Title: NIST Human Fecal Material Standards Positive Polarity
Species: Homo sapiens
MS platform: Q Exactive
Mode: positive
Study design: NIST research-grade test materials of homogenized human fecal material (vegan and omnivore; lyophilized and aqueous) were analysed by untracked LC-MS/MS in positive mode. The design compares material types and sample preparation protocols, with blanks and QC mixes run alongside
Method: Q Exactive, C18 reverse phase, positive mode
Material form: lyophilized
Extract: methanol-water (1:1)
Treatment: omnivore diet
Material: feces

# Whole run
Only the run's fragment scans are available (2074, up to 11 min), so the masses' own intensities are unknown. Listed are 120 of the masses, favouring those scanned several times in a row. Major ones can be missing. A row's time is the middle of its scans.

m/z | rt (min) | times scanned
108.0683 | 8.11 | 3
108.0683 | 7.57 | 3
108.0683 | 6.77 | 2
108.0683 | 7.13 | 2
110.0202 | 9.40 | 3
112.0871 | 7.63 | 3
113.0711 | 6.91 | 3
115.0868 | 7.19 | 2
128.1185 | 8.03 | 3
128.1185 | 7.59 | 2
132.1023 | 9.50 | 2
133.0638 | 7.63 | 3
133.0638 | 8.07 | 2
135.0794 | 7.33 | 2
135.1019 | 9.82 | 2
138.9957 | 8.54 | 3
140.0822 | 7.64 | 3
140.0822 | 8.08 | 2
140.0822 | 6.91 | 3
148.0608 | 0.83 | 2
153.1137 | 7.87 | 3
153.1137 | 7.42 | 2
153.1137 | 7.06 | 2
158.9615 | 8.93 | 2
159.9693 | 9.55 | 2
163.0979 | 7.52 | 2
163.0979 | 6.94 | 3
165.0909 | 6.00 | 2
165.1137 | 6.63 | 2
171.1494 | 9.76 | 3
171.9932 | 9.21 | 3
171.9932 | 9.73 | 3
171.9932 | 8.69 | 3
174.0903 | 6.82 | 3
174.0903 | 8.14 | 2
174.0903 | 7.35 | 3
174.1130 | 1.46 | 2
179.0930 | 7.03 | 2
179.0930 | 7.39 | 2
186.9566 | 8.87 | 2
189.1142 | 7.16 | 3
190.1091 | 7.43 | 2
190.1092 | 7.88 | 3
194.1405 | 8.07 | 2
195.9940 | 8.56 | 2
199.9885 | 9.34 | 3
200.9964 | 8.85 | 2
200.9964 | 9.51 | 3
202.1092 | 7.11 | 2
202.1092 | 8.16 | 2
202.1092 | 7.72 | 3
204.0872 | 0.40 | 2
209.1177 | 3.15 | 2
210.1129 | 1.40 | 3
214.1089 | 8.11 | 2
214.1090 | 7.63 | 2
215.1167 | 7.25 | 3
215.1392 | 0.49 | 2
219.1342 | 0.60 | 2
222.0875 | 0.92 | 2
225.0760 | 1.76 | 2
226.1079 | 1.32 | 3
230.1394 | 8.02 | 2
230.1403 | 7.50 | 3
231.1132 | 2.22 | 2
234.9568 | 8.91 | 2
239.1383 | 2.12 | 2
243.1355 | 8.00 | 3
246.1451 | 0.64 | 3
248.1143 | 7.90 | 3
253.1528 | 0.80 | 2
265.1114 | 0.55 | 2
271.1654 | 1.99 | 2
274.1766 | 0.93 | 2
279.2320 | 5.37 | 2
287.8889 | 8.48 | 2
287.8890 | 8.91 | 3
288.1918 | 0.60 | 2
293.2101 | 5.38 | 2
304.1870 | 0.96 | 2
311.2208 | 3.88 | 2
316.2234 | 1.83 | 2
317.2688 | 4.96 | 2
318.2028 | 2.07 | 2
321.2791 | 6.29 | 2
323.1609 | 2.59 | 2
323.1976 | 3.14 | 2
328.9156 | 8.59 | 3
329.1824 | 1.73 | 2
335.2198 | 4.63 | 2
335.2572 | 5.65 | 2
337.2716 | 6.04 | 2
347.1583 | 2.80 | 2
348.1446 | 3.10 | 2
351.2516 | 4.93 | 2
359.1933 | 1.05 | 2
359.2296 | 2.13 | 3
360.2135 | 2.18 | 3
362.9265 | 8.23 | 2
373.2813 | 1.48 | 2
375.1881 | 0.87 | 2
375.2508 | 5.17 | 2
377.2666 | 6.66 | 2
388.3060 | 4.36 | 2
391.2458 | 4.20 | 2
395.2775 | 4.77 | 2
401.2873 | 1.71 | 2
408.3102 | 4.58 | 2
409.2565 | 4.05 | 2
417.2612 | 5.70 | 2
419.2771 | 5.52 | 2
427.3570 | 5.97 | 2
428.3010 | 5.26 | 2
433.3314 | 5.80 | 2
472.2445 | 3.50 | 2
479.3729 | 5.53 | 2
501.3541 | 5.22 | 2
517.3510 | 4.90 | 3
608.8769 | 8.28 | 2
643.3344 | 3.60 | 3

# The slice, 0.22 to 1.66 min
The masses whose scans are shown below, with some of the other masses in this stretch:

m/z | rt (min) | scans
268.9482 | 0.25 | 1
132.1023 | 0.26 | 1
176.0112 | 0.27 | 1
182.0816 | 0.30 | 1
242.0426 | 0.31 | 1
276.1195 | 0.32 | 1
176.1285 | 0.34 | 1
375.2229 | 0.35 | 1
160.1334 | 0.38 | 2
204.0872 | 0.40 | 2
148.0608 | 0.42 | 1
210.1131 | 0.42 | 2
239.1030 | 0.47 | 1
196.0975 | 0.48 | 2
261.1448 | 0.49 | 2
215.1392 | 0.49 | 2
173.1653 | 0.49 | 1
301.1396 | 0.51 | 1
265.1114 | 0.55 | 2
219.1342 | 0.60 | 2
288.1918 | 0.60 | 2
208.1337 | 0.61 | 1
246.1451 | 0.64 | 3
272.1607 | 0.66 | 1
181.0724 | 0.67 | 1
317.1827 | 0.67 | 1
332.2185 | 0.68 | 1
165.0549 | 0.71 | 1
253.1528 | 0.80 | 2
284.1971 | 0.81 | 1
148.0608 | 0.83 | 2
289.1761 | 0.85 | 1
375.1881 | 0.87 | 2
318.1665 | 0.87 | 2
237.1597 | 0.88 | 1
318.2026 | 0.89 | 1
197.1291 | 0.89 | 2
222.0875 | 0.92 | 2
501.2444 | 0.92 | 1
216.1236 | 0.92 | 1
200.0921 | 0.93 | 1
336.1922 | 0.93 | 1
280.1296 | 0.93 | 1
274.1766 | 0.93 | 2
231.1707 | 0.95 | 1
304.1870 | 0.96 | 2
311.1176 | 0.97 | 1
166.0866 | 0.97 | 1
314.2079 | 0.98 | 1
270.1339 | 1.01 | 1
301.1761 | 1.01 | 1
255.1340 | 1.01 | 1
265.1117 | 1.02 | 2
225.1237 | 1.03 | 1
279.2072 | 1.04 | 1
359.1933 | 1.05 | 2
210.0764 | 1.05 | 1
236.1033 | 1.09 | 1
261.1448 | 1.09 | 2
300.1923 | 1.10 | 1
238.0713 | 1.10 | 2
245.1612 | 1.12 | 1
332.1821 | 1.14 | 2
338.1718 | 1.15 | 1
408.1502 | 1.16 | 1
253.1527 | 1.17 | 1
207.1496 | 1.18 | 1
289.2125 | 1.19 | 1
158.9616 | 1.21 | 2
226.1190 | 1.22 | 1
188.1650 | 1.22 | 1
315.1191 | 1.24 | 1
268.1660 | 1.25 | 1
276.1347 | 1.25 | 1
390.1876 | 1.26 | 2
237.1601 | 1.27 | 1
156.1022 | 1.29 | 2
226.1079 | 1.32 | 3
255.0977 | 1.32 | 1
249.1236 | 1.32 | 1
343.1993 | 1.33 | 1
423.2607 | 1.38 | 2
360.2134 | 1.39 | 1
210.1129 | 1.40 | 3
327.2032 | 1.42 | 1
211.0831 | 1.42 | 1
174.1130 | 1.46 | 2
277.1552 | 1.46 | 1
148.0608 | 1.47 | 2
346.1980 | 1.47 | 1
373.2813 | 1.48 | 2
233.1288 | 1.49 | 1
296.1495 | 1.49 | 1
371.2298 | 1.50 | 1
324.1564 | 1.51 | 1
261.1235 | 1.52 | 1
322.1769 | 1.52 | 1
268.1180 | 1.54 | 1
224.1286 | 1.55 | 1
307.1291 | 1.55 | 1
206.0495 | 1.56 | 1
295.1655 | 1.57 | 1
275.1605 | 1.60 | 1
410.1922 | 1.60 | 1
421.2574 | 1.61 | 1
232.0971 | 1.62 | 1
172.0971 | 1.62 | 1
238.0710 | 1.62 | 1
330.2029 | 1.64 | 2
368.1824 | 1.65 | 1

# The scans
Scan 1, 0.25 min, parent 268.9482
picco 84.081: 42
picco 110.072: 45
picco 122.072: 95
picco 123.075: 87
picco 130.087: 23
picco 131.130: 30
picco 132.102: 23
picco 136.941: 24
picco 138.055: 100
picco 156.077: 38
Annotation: No formula scored well. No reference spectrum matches.

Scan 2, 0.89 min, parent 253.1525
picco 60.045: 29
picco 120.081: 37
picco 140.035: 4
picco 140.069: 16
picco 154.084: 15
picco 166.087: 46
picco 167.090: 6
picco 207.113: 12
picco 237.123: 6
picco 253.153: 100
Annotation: Ion C11H22N2NaO3+, likely [M+Na]+ of C11H22N2O3; structure open. (p = 0.97). Likely class: Carboxylic acids and derivatives.
Structure candidates for C11H22N2O3 [M+Na]+, most likely first: ValylIsoleucine, CCC(C)C(NC(=O)C(N)C(C)C)C(=O)O, p=5%; Valylleucine, CC(C)CC(NC(=O)C(N)C(C)C)C(=O)O, p=4%; H-Ile-Val-OH, CCC(C)C(N)C(=O)NC(C(=O)O)C(C)C, p=3%; Leucylvaline, CC(C)CC(N)C(=O)NC(C(=O)O)C(C)C, p=3%; other, p=85%
Peak formulas, by exact mass: 60.045 C2H6NO+; 120.081 C8H10N+; 140.069 C5H11NNaO2+; 154.084 C6H13NNaO2+ (C5H9NO lost); 166.087 C9H12NO2+; 253.153 C11H22N2NaO3+ (precursor)

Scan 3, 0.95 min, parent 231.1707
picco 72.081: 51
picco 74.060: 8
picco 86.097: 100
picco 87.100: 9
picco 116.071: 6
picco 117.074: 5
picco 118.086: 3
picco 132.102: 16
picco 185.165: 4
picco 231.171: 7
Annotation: Composition C11H23N2O3+; not identified further. (p = 1.00). Likely class: Carboxylic acids and derivatives.
Peak formulas, by exact mass: 72.081 C4H10N+; 74.060 C3H8NO+; 86.097 C5H12N+; 116.071 C5H10NO2+; 132.102 C6H14NO2+ (C5H9NO lost); 231.171 C11H23N2O3+ (precursor)

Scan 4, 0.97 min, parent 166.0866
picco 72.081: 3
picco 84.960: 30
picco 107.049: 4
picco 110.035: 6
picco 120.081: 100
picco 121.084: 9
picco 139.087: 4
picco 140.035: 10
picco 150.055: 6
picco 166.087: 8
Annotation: Composition C9H12NO2+; not identified further. May be an in-source fragment. (p = 1.00).
Peak formulas, by exact mass: 107.049 C7H7O+ (C2H5NO lost); 120.081 C8H10N+ (CH2O2 lost); 150.055 C8H8NO2+ (CH4 lost); 166.087 C9H12NO2+ (precursor)

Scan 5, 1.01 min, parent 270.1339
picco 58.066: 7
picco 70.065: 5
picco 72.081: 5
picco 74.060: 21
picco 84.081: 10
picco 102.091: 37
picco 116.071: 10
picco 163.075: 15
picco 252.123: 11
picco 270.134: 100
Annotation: Ion C13H20NO5+, likely [M+H]+ of C13H19NO5; structure open. (p = 0.81).
Peak formulas, by exact mass: 58.066 C3H8N+; 70.065 C4H8N+; 72.081 C4H10N+; 74.060 C3H8NO+; 84.081 C5H10N+; 102.091 C5H12NO+; 116.071 C5H10NO2+; 163.075 C10H11O2+; 252.123 C13H18NO4+ (H2O lost); 270.134 C13H20NO5+ (precursor)

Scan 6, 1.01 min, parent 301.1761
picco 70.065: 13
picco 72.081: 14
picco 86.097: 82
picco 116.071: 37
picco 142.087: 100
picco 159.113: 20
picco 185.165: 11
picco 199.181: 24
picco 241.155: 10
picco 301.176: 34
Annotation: Ion C14H25N2O5+, likely [M+H]+ of C14H24N2O5; structure open. (p = 0.74). Likely class: Carboxylic acids and derivatives.
Peak formulas, by exact mass: 70.065 C4H8N+; 72.081 C4H10N+; 86.097 C5H12N+; 116.071 C5H10NO2+; 142.087 C7H12NO2+; 159.113 C7H15N2O2+; 185.165 C10H21N2O+; 199.181 C11H23N2O+; 241.155 C12H21N2O3+ (C2H4O2 lost); 301.176 C14H25N2O5+ (precursor)

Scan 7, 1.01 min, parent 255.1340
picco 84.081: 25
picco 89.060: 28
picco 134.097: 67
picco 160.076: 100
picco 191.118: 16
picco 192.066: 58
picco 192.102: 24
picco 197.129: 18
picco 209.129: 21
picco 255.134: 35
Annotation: Tentative composition C12H19N2O4+. (p = 0.54).
Peak formulas, by exact mass: 84.081 C5H10N+; 89.060 C4H9O2+; 134.097 C9H12N+; 160.076 C10H10NO+; 191.118 C11H15N2O+ (CH2O2 + H2O lost); 192.066 C10H10NO3+; 192.102 C11H14NO2+ (CH5NO2 lost); 197.129 C10H17N2O2+ (C2H2O2 lost); 209.129 C11H17N2O2+ (CH2O2 lost); 255.134 C12H19N2O4+ (precursor)

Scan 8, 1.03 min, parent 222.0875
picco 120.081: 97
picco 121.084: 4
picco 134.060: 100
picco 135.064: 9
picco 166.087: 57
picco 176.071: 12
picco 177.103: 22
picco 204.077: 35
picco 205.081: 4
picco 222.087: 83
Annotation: Tentative composition C10H12N3O3+. (p = 0.57).
Peak formulas, by exact mass: 120.081 C8H10N+; 134.060 C8H8NO+ (C2H4N2O2 lost); 166.087 C9H12NO2+ (CN2O lost); 204.077 C10H10N3O2+ (H2O lost); 222.087 C10H12N3O3+ (precursor)

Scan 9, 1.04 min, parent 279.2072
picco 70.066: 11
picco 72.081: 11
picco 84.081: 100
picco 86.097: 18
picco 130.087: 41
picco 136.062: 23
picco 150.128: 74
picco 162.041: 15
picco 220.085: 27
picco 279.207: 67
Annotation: Composition C16H27N2O2+; not identified further. (p = 0.99). Likely class: Carboxylic acids and derivatives.
Peak formulas, by exact mass: 70.066 C4H8N+; 72.081 C4H10N+; 84.081 C5H10N+; 86.097 C5H12N+; 130.087 C6H12NO2+; 150.128 C10H16N+; 279.207 C16H27N2O2+ (precursor)

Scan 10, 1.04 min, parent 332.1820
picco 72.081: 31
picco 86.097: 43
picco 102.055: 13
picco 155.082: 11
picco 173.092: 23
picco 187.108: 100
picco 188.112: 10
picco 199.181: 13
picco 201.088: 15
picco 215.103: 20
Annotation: Ion C14H26N3O6+, likely [M+H]+ of C14H25N3O6; structure open. (p = 0.98).
Structure candidates for C14H25N3O6 [M+H]+, most likely first: Asp-Val-Val, CC(C)C(NC(=O)C(NC(=O)C(N)CC(=O)O)C(C)C)C(=O)O, p=15%; other, p=85%
Peak formulas, by exact mass: 72.081 C4H10N+; 86.097 C5H12N+; 102.055 C4H8NO2+; 155.082 C7H11N2O2+; 173.092 C7H13N2O3+; 187.108 C8H15N2O3+; 199.181 C11H23N2O+; 201.088 C8H13N2O4+; 215.103 C9H15N2O4+

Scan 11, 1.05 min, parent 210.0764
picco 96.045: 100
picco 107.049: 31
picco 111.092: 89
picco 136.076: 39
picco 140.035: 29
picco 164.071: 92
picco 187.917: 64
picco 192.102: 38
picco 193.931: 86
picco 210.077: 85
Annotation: Composition C10H12NO4+; not identified further. (p = 0.98).
Peak formulas, by exact mass: 96.045 C5H6NO+; 107.049 C7H7O+; 136.076 C8H10NO+ (C2H2O3 lost); 140.035 C6H6NO3+ (C4H6O lost); 164.071 C9H10NO2+ (CH2O2 lost); 210.077 C10H12NO4+ (precursor)

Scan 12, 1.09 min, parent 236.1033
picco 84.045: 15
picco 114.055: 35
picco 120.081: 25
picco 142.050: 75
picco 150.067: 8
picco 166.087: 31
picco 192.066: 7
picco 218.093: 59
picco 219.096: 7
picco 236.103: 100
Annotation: Ion C11H14N3O3+, likely [M+H]+ of C11H13N3O3; structure open. (p = 0.73).
Structure candidates for C11H13N3O3 [M+H]+, most likely first: 4-[(2-oxo-1,3-dihydrobenzimidazol-5-yl)amino]butanoic acid, O=C(O)CCCNc1ccc2[nH]c(=O)[nH]c2c1, p=17%; other, p=83%
Peak formulas, by exact mass: 84.045 C4H6NO+; 114.055 C5H8NO2+; 120.081 C8H10N+; 142.050 C6H8NO3+ (C5H6N2 lost); 150.067 C7H8N3O+ (C4H6O2 lost); 166.087 C9H12NO2+ (C2H2N2O lost); 192.066 C10H10NO3+ (CH4N2 lost); 218.093 C11H12N3O2+ (H2O lost); 236.103 C11H14N3O3+ (precursor)

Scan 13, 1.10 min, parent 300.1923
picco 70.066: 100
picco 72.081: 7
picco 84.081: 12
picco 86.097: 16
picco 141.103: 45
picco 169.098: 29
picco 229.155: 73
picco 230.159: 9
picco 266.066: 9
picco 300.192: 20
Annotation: Level 3: related to the [M+H]+ ion of diprotin A, CCC(C)C(N)C(=O)N1CCCC1C(=O)NC(C(=O)O)C(C)CC, with -C3H6 (-42.0470 Da). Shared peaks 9, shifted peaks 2. Ion C14H26N3O4+, neutral C14H25N3O4. The link is tentative.
Peak formulas, by exact mass: 70.066 C4H8N+; 72.081 C4H10N+; 84.081 C5H10N+; 86.097 C5H12N+; 141.103 C7H13N2O+; 169.098 C8H13N2O2+; 229.155 C11H21N2O3+ (C3H5NO lost); 300.192 C14H26N3O4+ (precursor)

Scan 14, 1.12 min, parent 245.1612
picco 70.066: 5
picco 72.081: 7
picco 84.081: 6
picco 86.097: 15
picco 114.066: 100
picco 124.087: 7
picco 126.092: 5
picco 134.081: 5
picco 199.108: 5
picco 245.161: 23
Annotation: Ion C10H21N4O3+, likely [M+H]+ of C10H20N4O3; structure open. (p = 0.95). Likely class: Carboxylic acids and derivatives.
Structure candidates for C10H20N4O3 [M+H]+, most likely first: CCC(C)C(NC(=O)CN(C)C(=N)N)C(=O)O, p=6%; CC(C)CC(NC(=O)CN(C)C(=N)N)C(=O)O, p=5%; other, p=89%
Peak formulas, by exact mass: 70.066 C4H8N+; 72.081 C4H10N+; 84.081 C5H10N+; 86.097 C5H12N+; 114.066 C4H8N3O+; 124.087 C6H10N3+; 126.092 C7H12NO+; 134.081 C5H12NO3+; 199.108 C9H15N2O3+ (CH6N2 lost); 245.161 C10H21N4O3+ (precursor)

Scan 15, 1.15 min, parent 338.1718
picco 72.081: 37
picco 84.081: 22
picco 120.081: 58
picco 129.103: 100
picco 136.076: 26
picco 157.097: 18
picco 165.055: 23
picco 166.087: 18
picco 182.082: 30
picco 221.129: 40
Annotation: Ion C16H24N3O5+, likely [M+H]+ of C16H23N3O5; structure open. (p = 0.97).
Structure candidates for C16H23N3O5 [M+H]+, most likely first: Gly-Val-Tyr, CC(C)C(NC(=O)CN)C(=O)NC(Cc1ccc(O)cc1)C(=O)O, p=19%; Val-Gly-Tyr, CC(C)C(N)C(=O)NCC(=O)NC(Cc1ccc(O)cc1)C(=O)O, p=4%; other, p=77%
Peak formulas, by exact mass: 72.081 C4H10N+; 84.081 C5H10N+; 120.081 C8H10N+; 129.103 C6H13N2O+; 136.076 C8H10NO+; 157.097 C7H13N2O2+; 165.055 C9H9O3+; 166.087 C9H12NO2+; 182.082 C9H12NO3+; 221.129 C12H17N2O2+

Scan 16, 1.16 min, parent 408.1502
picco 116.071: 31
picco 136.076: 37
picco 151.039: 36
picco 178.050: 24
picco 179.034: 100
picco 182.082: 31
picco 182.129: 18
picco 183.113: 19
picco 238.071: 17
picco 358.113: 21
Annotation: Ion C16H26NO11+, likely [M+H]+ of C16H25NO11; structure open. (p = 0.93). Likely class: Organooxygen compounds.
Structure candidates for C16H25NO11 [M+H]+, most likely first: COC1(C(=O)O)CC(O)C(NC(C)=O)C(C(OC(C)=O)C(O)COC(C)=O)O1 (in silico), p=6%; COC1(C(=O)O)CC(OC(C)=O)C(NC(C)=O)C(C(O)C(O)COC(C)=O)O1, p=3%; COC(COC(C)=O)C(OC(C)=O)C1OC(O)(C(=O)O)CC(O)C1NC(C)=O (in silico), p=3%; other, p=88%
Peak formulas, by exact mass: 116.071 C5H10NO2+; 136.076 C8H10NO+; 151.039 C8H7O3+; 178.050 C9H8NO3+; 179.034 C9H7O4+; 182.082 C9H12NO3+; 358.113 C15H20NO9+

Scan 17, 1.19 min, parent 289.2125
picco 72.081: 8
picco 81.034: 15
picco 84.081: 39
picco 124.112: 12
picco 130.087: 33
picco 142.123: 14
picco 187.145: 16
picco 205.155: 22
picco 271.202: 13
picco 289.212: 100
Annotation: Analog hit: a known compound | CC(=O)NC(CCCCNC(C)CO)C(=O)O | [M+H]+ | delta +42.0470 | +C3H6. (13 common, 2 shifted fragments) That gives C14H28N2O4 ([M+H]+). Treat the relationship as a lead only.
Peak formulas, by exact mass: 84.081 C5H10N+; 124.112 C8H14N+; 130.087 C6H12NO2+; 142.123 C8H16NO+; 187.145 C9H19N2O2+; 205.155 C9H21N2O3+ (C5H8O lost); 271.202 C14H27N2O3+ (H2O lost); 289.212 C14H29N2O4+ (precursor)

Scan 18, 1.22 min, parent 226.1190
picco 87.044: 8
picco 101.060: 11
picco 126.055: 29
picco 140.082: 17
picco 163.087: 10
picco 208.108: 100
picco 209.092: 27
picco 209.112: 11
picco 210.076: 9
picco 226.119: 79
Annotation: Ion C10H16N3O3+, likely [M+H]+ of C10H15N3O3; structure open. (p = 0.72).
Peak formulas, by exact mass: 87.044 C4H7O2+; 101.060 C5H9O2+; 126.055 C6H8NO2+; 140.082 C6H10N3O+ (C4H6O2 lost); 163.087 C9H11N2O+ (CH5NO2 lost); 208.108 C10H14N3O2+ (H2O lost); 209.092 C10H13N2O3+ (NH3 lost); 226.119 C10H16N3O3+ (precursor)

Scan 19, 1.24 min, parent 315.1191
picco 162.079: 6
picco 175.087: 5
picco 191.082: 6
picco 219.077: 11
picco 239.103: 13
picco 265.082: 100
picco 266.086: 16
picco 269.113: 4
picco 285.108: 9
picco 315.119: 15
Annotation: Ion C13H19N2O7+, likely [M+H]+ of C13H18N2O7; structure open. (p = 0.98). Likely class: Carboxylic acids and derivatives.
Structure candidates for C13H18N2O7 [M+H]+, most likely first: COC1=C(NC(CO)C(=O)O)C=C(CO)CC1=NCC(=O)O (in silico), p=11%; other, p=89%
Peak formulas, by exact mass: 175.087 C10H11N2O+; 191.082 C10H11N2O2+; 219.077 C11H11N2O3+; 239.103 C11H15N2O4+ (C2H4O3 lost); 265.082 C12H13N2O5+; 269.113 C12H17N2O5+ (CH2O2 lost); 285.108 C12H17N2O6+ (CH2O lost); 315.119 C13H19N2O7+ (precursor)

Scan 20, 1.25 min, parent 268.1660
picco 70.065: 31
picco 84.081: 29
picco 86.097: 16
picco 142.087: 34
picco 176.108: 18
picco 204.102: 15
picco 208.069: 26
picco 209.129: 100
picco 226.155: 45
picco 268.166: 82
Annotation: Tentative composition C13H22N3O3+. (p = 0.83).
Peak formulas, by exact mass: 70.065 C4H8N+; 84.081 C5H10N+; 86.097 C5H12N+; 142.087 C7H12NO2+; 176.108 C11H14NO+ (C2H8N2O2 lost); 204.102 C12H14NO2+; 209.129 C11H17N2O2+ (C2H5NO lost); 226.155 C11H20N3O2+ (C2H2O lost); 268.166 C13H22N3O3+ (precursor)

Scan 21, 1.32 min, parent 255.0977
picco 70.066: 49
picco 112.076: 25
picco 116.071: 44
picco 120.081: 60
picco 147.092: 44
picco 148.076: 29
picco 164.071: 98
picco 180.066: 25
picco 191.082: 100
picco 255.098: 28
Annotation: Composition C11H15N2O5+; not identified further. (p = 0.99). Likely class: Carboxylic acids and derivatives.
Peak formulas, by exact mass: 70.066 C4H8N+; 112.076 C6H10NO+; 116.071 C5H10NO2+; 120.081 C8H10N+; 147.092 C9H11N2+; 148.076 C9H10NO+; 164.071 C9H10NO2+ (C2H5NO3 lost); 180.066 C9H10NO3+ (C2H5NO2 lost); 191.082 C10H11N2O2+ (CH2O2 + H2O lost); 255.098 C11H15N2O5+ (precursor)

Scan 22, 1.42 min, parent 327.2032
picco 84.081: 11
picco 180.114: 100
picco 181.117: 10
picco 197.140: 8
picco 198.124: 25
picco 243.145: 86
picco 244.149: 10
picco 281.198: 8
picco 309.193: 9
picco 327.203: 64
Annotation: Tentative composition C15H27N4O4+. (p = 0.83). Likely class: Carboxylic acids and derivatives.
Peak formulas, by exact mass: 84.081 C5H10N+; 180.114 C9H14N3O+; 197.140 C9H17N4O+; 198.124 C9H16N3O2+; 243.145 C10H19N4O3+ (C5H8O lost); 281.198 C14H25N4O2+ (CH2O2 lost); 309.193 C15H25N4O3+ (H2O lost); 327.203 C15H27N4O4+ (precursor)

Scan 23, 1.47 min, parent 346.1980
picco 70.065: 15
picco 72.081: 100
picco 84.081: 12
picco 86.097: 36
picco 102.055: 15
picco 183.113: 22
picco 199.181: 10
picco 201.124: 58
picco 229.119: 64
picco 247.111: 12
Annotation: Ion C15H28N3O6+, likely [M+H]+ of C15H27N3O6; structure open. (p = 0.96).
Peak formulas, by exact mass: 70.065 C4H8N+; 72.081 C4H10N+; 84.081 C5H10N+; 86.097 C5H12N+; 102.055 C4H8NO2+; 183.113 C9H15N2O2+; 199.181 C11H23N2O+; 201.124 C9H17N2O3+; 229.119 C10H17N2O4+

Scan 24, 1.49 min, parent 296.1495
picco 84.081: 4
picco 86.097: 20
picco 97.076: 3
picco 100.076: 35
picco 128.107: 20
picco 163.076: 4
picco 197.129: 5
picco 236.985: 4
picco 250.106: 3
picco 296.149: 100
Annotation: Ion C15H22NO5+, likely [M+H]+ of C15H21NO5; structure open. (p = 0.91).
Peak formulas, by exact mass: 84.081 C5H10N+; 86.097 C5H12N+; 100.076 C5H10NO+; 128.107 C7H14NO+; 163.076 C10H11O2+; 296.149 C15H22NO5+ (precursor)

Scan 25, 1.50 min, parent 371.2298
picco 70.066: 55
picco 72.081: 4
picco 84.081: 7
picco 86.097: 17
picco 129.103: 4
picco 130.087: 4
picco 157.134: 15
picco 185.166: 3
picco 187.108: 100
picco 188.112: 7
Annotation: Ion C17H31N4O5+, likely [M+H]+ of C17H30N4O5; structure open. (p = 0.98). Likely class: Polypeptides.
Peak formulas, by exact mass: 70.066 C4H8N+; 72.081 C4H10N+; 84.081 C5H10N+; 86.097 C5H12N+; 130.087 C6H12NO2+; 157.134 C8H17N2O+; 187.108 C8H15N2O3+

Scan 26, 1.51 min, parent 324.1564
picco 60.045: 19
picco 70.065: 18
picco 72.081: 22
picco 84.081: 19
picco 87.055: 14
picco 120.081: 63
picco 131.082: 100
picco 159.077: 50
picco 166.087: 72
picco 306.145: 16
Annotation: Tentatively Ser-Ala-Phe, CC(NC(=O)C(N)CO)C(=O)NC(Cc1ccccc1)C(=O)O or a related isomer (C15H21N3O5, [M+H]+). (p = 0.64). Likely class: Polypeptides.
Peak formulas, by exact mass: 60.045 C2H6NO+; 70.065 C4H8N+; 72.081 C4H10N+; 84.081 C5H10N+; 87.055 C3H7N2O+; 120.081 C8H10N+; 131.082 C5H11N2O2+; 159.077 C6H11N2O3+; 166.087 C9H12NO2+; 306.145 C15H20N3O4+ (H2O lost)

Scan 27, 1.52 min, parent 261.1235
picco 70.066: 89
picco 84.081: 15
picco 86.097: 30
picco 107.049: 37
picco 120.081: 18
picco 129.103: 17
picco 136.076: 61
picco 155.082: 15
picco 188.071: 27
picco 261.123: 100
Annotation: [M+H]+ of C14H16N2O3: cyclo(tyrosyl-prolyl), O=C1NC(Cc2ccc(O)cc2)C(=O)N2CCCC12, or an isomer much like it. (p = 1.00). Likely class: Carboxylic acids and derivatives.
Peak formulas, by exact mass: 70.066 C4H8N+; 84.081 C5H10N+; 86.097 C5H12N+; 107.049 C7H7O+; 120.081 C8H10N+; 129.103 C6H13N2O+; 136.076 C8H10NO+; 155.082 C7H11N2O2+; 188.071 C11H10NO2+ (C3H7NO lost); 261.123 C14H17N2O3+ (precursor)

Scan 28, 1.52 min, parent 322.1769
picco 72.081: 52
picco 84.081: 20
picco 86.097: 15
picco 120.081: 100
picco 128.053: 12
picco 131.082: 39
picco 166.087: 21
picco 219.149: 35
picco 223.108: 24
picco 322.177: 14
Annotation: Ion C16H24N3O4+, likely [M+H]+ of C16H23N3O4; structure open. (p = 0.97). Likely class: Polypeptides.
Structure candidates for C16H23N3O4 [M+H]+, most likely first: Val-Phe-Gly, CC(C)C(N)C(=O)NC(Cc1ccccc1)C(=O)NCC(=O)O, p=24%; other, p=76%
Peak formulas, by exact mass: 72.081 C4H10N+; 84.081 C5H10N+; 86.097 C5H12N+; 120.081 C8H10N+; 131.082 C5H11N2O2+; 166.087 C9H12NO2+; 219.149 C13H19N2O+; 223.108 C11H15N2O3+ (C5H9NO lost); 322.177 C16H24N3O4+ (precursor)

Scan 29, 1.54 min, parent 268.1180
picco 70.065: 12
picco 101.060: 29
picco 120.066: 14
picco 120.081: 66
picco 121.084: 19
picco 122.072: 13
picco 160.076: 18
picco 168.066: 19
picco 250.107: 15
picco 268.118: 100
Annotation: Ion C13H18NO5+, likely [M+H]+ of C13H17NO5; structure open. (p = 0.84).
Peak formulas, by exact mass: 70.065 C4H8N+; 101.060 C5H9O2+; 120.066 C4H10NO3+; 120.081 C8H10N+; 160.076 C10H10NO+; 168.066 C8H10NO3+; 250.107 C13H16NO4+ (H2O lost); 268.118 C13H18NO5+ (precursor)

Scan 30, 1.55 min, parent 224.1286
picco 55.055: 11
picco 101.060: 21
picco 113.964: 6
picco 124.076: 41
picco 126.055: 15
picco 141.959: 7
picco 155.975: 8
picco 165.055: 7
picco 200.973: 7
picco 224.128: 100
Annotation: Composition C12H18NO3+; not identified further. (p = 0.99).
Peak formulas, by exact mass: 55.055 C4H7+; 101.060 C5H9O2+; 124.076 C7H10NO+; 126.055 C6H8NO2+ (C6H10O lost); 165.055 C9H9O3+ (C3H9N lost); 224.128 C12H18NO3+ (precursor)

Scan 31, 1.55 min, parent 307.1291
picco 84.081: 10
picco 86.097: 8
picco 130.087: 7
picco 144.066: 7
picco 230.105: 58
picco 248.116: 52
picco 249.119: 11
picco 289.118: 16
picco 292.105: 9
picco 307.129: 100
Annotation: Comes out with scan 26, and together they fit one molecule, C15H21N3O5, as [M+H]+ there and [M+H-NH3]+ here. The ion is then C15H19N2O5+.
Peak formulas, by exact mass: 84.081 C5H10N+; 86.097 C5H12N+; 130.087 C6H12NO2+; 144.066 C6H10NO3+; 230.105 C13H14N2O2+•; 248.116 C13H16N2O3+•; 289.118 C15H17N2O4+ (H2O lost); 292.105 C14H16N2O5+•; 307.129 C15H19N2O5+ (precursor)

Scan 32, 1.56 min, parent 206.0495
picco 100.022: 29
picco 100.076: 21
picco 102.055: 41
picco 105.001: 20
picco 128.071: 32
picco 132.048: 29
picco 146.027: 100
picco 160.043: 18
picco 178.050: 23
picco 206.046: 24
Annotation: Ion C7H12NO4S+, likely [M+H]+ of C7H11NO4S; structure open. (p = 0.93). Likely class: Carboxylic acids and derivatives.
Peak formulas, by exact mass: 100.022 C4H6NS+; 100.076 C5H10NO+; 102.055 C4H8NO2+; 105.001 C3H5O2S+; 128.071 C6H10NO2+ (CH2O2S lost); 132.048 C5H10NOS+ (C2H2O3 lost); 146.027 C5H8NO2S+ (C2H4O2 lost); 160.043 C6H10NO2S+ (CH2O2 lost)

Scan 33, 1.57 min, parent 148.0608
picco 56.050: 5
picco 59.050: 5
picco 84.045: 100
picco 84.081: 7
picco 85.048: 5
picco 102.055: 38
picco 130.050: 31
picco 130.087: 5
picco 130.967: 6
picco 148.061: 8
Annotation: glutamic acid, C5H9NO4, [M+H]+, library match (level 2). SMILES C(CC(=O)O)C(N)C(=O)O. Class: Organic acids and derivatives > Carboxylic acids and derivatives.
Peak formulas, by exact mass: 56.050 C3H6N+ (C2H4O4 lost); 84.045 C4H6NO+ (CH2O2 + H2O lost); 102.055 C4H8NO2+ (CH2O2 lost); 130.050 C5H8NO3+ (H2O lost); 148.061 C5H10NO4+ (precursor)

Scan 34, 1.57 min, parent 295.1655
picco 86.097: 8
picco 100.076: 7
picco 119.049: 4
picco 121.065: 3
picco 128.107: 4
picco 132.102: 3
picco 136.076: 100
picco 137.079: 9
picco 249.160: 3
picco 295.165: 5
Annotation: Putatively H-Tyr-Leu-OH (C15H22N2O4, [M+H]+): C(c1ccc(O)cc1)C(N)C(=O)NC(CC(C)C)C(=O)O The isomer H-Tyr-Ile-OH (CCC(C)C(NC(=O)C(N)Cc1ccc(O)cc1)C(=O)O) fits about as well. Class: Organic acids and derivatives > Carboxylic acids and derivatives.
Peak formulas, by exact mass: 86.097 C5H12N+; 119.049 C8H7O+; 121.065 C8H9O+; 132.102 C6H14NO2+; 136.076 C8H10NO+; 249.160 C14H21N2O2+ (CH2O2 lost); 295.165 C15H23N2O4+ (precursor)

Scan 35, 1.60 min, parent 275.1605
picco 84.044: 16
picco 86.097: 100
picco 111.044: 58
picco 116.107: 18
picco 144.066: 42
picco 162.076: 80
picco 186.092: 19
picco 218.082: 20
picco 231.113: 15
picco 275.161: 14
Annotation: Ion C12H23N2O5+, likely [M+H]+ of C12H22N2O5; structure open. (p = 0.99). Likely class: Carboxylic acids and derivatives.
Structure candidates for C12H22N2O5 [M+H]+, most likely first: 2-[[(2S)-2-amino-4-methylpentanoyl]amino]hexanedioic acid, CC(C)CC(N)C(=O)NC(CCCC(=O)O)C(=O)O (in silico), p=9%; COC(=O)C(CCC(=O)O)NC(=O)C(N)CC(C)C (in silico), p=3%; other, p=88%
Peak formulas, by exact mass: 84.044 C4H6NO+; 86.097 C5H12N+; 111.044 C6H7O2+; 116.107 C6H14NO+; 144.066 C6H10NO3+; 162.076 C6H12NO4+; 186.092 C12H12NO+; 275.161 C12H23N2O5+ (precursor)

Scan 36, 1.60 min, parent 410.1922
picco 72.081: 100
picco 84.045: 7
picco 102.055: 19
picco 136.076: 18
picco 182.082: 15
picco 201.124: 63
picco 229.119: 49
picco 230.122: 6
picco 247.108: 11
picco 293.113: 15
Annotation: Ion C19H28N3O7+, likely [M+H]+ of C19H27N3O7; structure open. (p = 0.99). Likely class: Polypeptides.
Structure candidates for C19H27N3O7 [M+H]+, most likely first: Val-Glu-Tyr, CC(C)C(N)C(=O)NC(CCC(=O)O)C(=O)NC(Cc1ccc(O)cc1)C(=O)O, p=44%; Glu-Val-Tyr, CC(C)C(NC(=O)C(N)CCC(=O)O)C(=O)NC(Cc1ccc(O)cc1)C(=O)O, p=5%; other, p=51%
Peak formulas, by exact mass: 72.081 C4H10N+; 84.045 C4H6NO+; 102.055 C4H8NO2+; 136.076 C8H10NO+; 182.082 C9H12NO3+; 201.124 C9H17N2O3+; 229.119 C10H17N2O4+; 247.108 C13H15N2O3+; 293.113 C14H17N2O5+

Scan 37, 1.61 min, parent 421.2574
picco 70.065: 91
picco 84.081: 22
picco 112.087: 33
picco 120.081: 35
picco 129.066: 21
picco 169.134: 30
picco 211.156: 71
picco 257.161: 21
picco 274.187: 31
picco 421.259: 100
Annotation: Ion C20H33N6O4+, likely [M+H]+ of C20H32N6O4; structure open. (p = 0.97). Likely class: Polypeptides.
Structure candidates for C20H32N6O4 [M+H]+, most likely first: Arg-Val-Phe, CC(C)C(NC(=O)C(N)CCCN=C(N)N)C(=O)NC(Cc1ccccc1)C(=O)O, p=49%; other, p=51%
Peak formulas, by exact mass: 70.065 C4H8N+; 84.081 C5H10N+; 112.087 C5H10N3+; 120.081 C8H10N+; 129.066 C5H9N2O2+; 169.134 C9H17N2O+; 211.156 C10H19N4O+; 257.161 C11H21N4O3+; 274.187 C11H24N5O3+; 421.259 C20H33N6O4+ (precursor)

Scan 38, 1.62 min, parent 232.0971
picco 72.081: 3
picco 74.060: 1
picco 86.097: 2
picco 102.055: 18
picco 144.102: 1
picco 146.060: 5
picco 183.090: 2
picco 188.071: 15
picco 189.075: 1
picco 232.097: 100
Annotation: Composition C13H14NO3+; not identified further. (p = 0.93).
Peak formulas, by exact mass: 74.060 C3H8NO+; 102.055 C4H8NO2+; 146.060 C9H8NO+ (C4H6O2 lost); 188.071 C11H10NO2+ (C2H4O lost); 232.097 C13H14NO3+ (precursor)

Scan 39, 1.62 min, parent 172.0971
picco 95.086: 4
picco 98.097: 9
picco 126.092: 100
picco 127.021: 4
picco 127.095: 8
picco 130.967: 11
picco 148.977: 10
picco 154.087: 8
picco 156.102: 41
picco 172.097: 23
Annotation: Ion C8H14NO3+, likely [M+H]+ of C8H13NO3; structure open. (p = 0.91). Likely class: Carboxylic acids and derivatives.
Peak formulas, by exact mass: 98.097 C6H12N+ (C2H2O3 lost); 126.092 C7H12NO+ (CH2O2 lost); 154.087 C8H12NO2+ (H2O lost); 172.097 C8H14NO3+ (precursor)

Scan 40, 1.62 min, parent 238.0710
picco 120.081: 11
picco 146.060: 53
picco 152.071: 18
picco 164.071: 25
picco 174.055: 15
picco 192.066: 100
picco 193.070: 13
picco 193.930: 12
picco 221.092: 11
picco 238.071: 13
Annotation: Ion C11H12NO5+, likely [M+H]+ of C11H11NO5; structure open. (p = 0.97).
Structure candidates for C11H11NO5 [M+H]+, most likely first: N-(carboxycarbonyl)-phenylalanine, O=C(O)C(=O)NC(Cc1ccccc1)C(=O)O, p=46%; other, p=54%
Peak formulas, by exact mass: 120.081 C8H10N+; 146.060 C9H8NO+ (C2H4O4 lost); 152.071 C8H10NO2+ (C3H2O3 lost); 164.071 C9H10NO2+ (C2H2O3 lost); 174.055 C10H8NO2+ (CH2O2 + H2O lost); 192.066 C10H10NO3+ (CH2O2 lost); 238.071 C11H12NO5+ (precursor)

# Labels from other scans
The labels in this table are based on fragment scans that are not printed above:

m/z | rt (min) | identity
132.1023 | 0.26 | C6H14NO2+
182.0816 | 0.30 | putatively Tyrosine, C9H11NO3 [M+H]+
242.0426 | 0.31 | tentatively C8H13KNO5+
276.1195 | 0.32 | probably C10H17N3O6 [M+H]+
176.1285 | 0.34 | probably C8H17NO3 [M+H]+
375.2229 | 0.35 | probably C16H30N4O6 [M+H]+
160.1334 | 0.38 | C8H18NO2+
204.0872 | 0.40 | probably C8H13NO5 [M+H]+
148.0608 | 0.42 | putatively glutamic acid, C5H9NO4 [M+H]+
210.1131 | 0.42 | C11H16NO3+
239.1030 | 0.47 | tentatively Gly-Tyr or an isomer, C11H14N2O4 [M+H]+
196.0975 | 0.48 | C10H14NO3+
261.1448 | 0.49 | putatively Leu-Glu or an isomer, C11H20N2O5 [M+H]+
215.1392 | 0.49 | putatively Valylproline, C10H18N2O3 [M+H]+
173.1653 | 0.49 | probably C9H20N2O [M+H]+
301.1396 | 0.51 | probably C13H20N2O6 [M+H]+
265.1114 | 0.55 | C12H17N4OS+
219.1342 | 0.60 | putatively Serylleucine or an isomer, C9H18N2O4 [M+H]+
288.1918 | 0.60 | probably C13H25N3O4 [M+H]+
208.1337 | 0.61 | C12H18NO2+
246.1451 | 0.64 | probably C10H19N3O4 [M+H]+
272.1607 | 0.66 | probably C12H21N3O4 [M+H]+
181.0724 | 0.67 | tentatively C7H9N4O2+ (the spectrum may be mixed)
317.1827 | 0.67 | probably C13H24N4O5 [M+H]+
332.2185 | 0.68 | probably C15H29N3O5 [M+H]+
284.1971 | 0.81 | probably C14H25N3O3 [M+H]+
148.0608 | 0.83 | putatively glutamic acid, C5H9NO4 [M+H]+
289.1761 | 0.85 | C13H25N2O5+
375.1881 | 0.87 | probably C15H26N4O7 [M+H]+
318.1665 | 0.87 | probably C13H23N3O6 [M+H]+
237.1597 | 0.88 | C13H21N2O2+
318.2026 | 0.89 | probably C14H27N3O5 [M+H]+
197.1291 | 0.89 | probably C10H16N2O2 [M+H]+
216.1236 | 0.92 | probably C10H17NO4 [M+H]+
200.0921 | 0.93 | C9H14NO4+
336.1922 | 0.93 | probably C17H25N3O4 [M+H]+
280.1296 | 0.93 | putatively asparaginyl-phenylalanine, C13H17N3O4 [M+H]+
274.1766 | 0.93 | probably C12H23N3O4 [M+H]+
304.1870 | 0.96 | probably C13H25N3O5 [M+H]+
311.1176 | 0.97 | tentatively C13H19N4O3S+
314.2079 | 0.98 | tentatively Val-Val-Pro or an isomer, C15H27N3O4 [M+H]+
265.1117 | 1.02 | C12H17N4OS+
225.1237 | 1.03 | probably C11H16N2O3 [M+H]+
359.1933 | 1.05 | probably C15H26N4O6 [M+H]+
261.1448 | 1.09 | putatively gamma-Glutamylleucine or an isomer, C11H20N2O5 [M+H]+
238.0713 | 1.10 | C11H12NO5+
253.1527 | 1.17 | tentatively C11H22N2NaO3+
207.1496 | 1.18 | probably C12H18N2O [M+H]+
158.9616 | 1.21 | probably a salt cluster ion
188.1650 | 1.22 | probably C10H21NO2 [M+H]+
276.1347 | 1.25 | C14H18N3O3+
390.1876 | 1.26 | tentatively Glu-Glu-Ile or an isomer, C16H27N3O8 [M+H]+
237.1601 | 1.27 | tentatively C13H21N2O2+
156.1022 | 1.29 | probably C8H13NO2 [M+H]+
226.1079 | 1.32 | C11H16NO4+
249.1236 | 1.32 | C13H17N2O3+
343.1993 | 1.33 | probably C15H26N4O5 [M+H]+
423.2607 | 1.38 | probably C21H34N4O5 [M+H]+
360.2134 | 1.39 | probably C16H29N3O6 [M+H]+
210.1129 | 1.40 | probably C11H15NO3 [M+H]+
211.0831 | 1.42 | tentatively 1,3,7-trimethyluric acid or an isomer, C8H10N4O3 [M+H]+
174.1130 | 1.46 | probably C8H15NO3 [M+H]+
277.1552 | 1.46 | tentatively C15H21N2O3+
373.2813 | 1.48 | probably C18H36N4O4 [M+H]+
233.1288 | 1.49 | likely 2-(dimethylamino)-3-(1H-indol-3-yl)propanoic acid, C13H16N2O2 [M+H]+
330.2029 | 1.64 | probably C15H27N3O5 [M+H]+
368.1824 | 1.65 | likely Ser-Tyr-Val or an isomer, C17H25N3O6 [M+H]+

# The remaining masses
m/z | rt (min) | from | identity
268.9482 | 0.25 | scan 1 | unlabelled
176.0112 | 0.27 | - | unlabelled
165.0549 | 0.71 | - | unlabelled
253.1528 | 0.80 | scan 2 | probably C11H22N2O3 [M+Na]+
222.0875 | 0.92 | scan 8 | tentatively C10H12N3O3+
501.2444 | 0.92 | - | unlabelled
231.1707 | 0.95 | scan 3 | C11H23N2O3+
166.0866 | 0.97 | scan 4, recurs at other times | C9H12NO2+ (perhaps background, or a peak's tail)
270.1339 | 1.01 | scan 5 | probably C13H19NO5 [M+H]+
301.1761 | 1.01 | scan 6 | probably C14H24N2O5 [M+H]+
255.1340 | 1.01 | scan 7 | tentatively C12H19N2O4+
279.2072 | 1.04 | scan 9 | C16H27N2O2+
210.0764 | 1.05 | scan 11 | C10H12NO4+
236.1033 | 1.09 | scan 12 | probably C11H13N3O3 [M+H]+
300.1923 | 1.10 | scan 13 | probably C14H25N3O4 [M+H]+
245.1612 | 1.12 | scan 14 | probably C10H20N4O3 [M+H]+
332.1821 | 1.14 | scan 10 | probably C14H25N3O6 [M+H]+
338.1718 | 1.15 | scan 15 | probably C16H23N3O5 [M+H]+
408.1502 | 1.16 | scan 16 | probably C16H25NO11 [M+H]+
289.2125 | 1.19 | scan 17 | probably C14H28N2O4 [M+H]+
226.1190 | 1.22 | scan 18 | probably C10H15N3O3 [M+H]+
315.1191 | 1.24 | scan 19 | probably C13H18N2O7 [M+H]+
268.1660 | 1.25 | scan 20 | tentatively C13H22N3O3+
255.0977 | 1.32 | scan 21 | C11H15N2O5+
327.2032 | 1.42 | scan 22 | tentatively C15H27N4O4+
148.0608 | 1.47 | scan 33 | putatively glutamic acid, C5H9NO4 [M+H]+
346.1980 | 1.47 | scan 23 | probably C15H27N3O6 [M+H]+
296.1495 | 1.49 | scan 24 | probably C15H21NO5 [M+H]+
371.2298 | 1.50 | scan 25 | probably C17H30N4O5 [M+H]+
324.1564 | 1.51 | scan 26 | tentatively Ser-Ala-Phe or an isomer, C15H21N3O5 [M+H]+
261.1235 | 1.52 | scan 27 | cyclo(tyrosyl-prolyl) or an isomer, C14H16N2O3 [M+H]+
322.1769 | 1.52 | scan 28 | probably C16H23N3O4 [M+H]+
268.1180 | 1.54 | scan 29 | probably C13H17NO5 [M+H]+
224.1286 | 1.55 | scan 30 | C12H18NO3+
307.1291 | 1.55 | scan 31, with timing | probably [M+H-NH3]+ of the molecule that gives 324.1564 (tentatively Ser-Ala-Phe or an isomer)
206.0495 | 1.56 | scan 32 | probably C7H11NO4S [M+H]+
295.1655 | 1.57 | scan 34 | putatively H-Tyr-Leu-OH or an isomer, C15H22N2O4 [M+H]+
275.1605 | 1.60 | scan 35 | probably C12H22N2O5 [M+H]+
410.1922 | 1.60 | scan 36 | probably C19H27N3O7 [M+H]+
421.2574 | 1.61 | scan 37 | probably C20H32N6O4 [M+H]+
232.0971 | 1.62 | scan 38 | C13H14NO3+
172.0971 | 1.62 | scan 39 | probably C8H13NO3 [M+H]+
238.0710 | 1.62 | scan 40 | probably C11H11NO5 [M+H]+

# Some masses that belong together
- At 1.51 min, 2 masses probably come from one molecule, tentatively Ser-Ala-Phe or an isomer (C15H21N3O5): 324.1564 [M+H]+ and 307.1291 [M+H-NH3]+.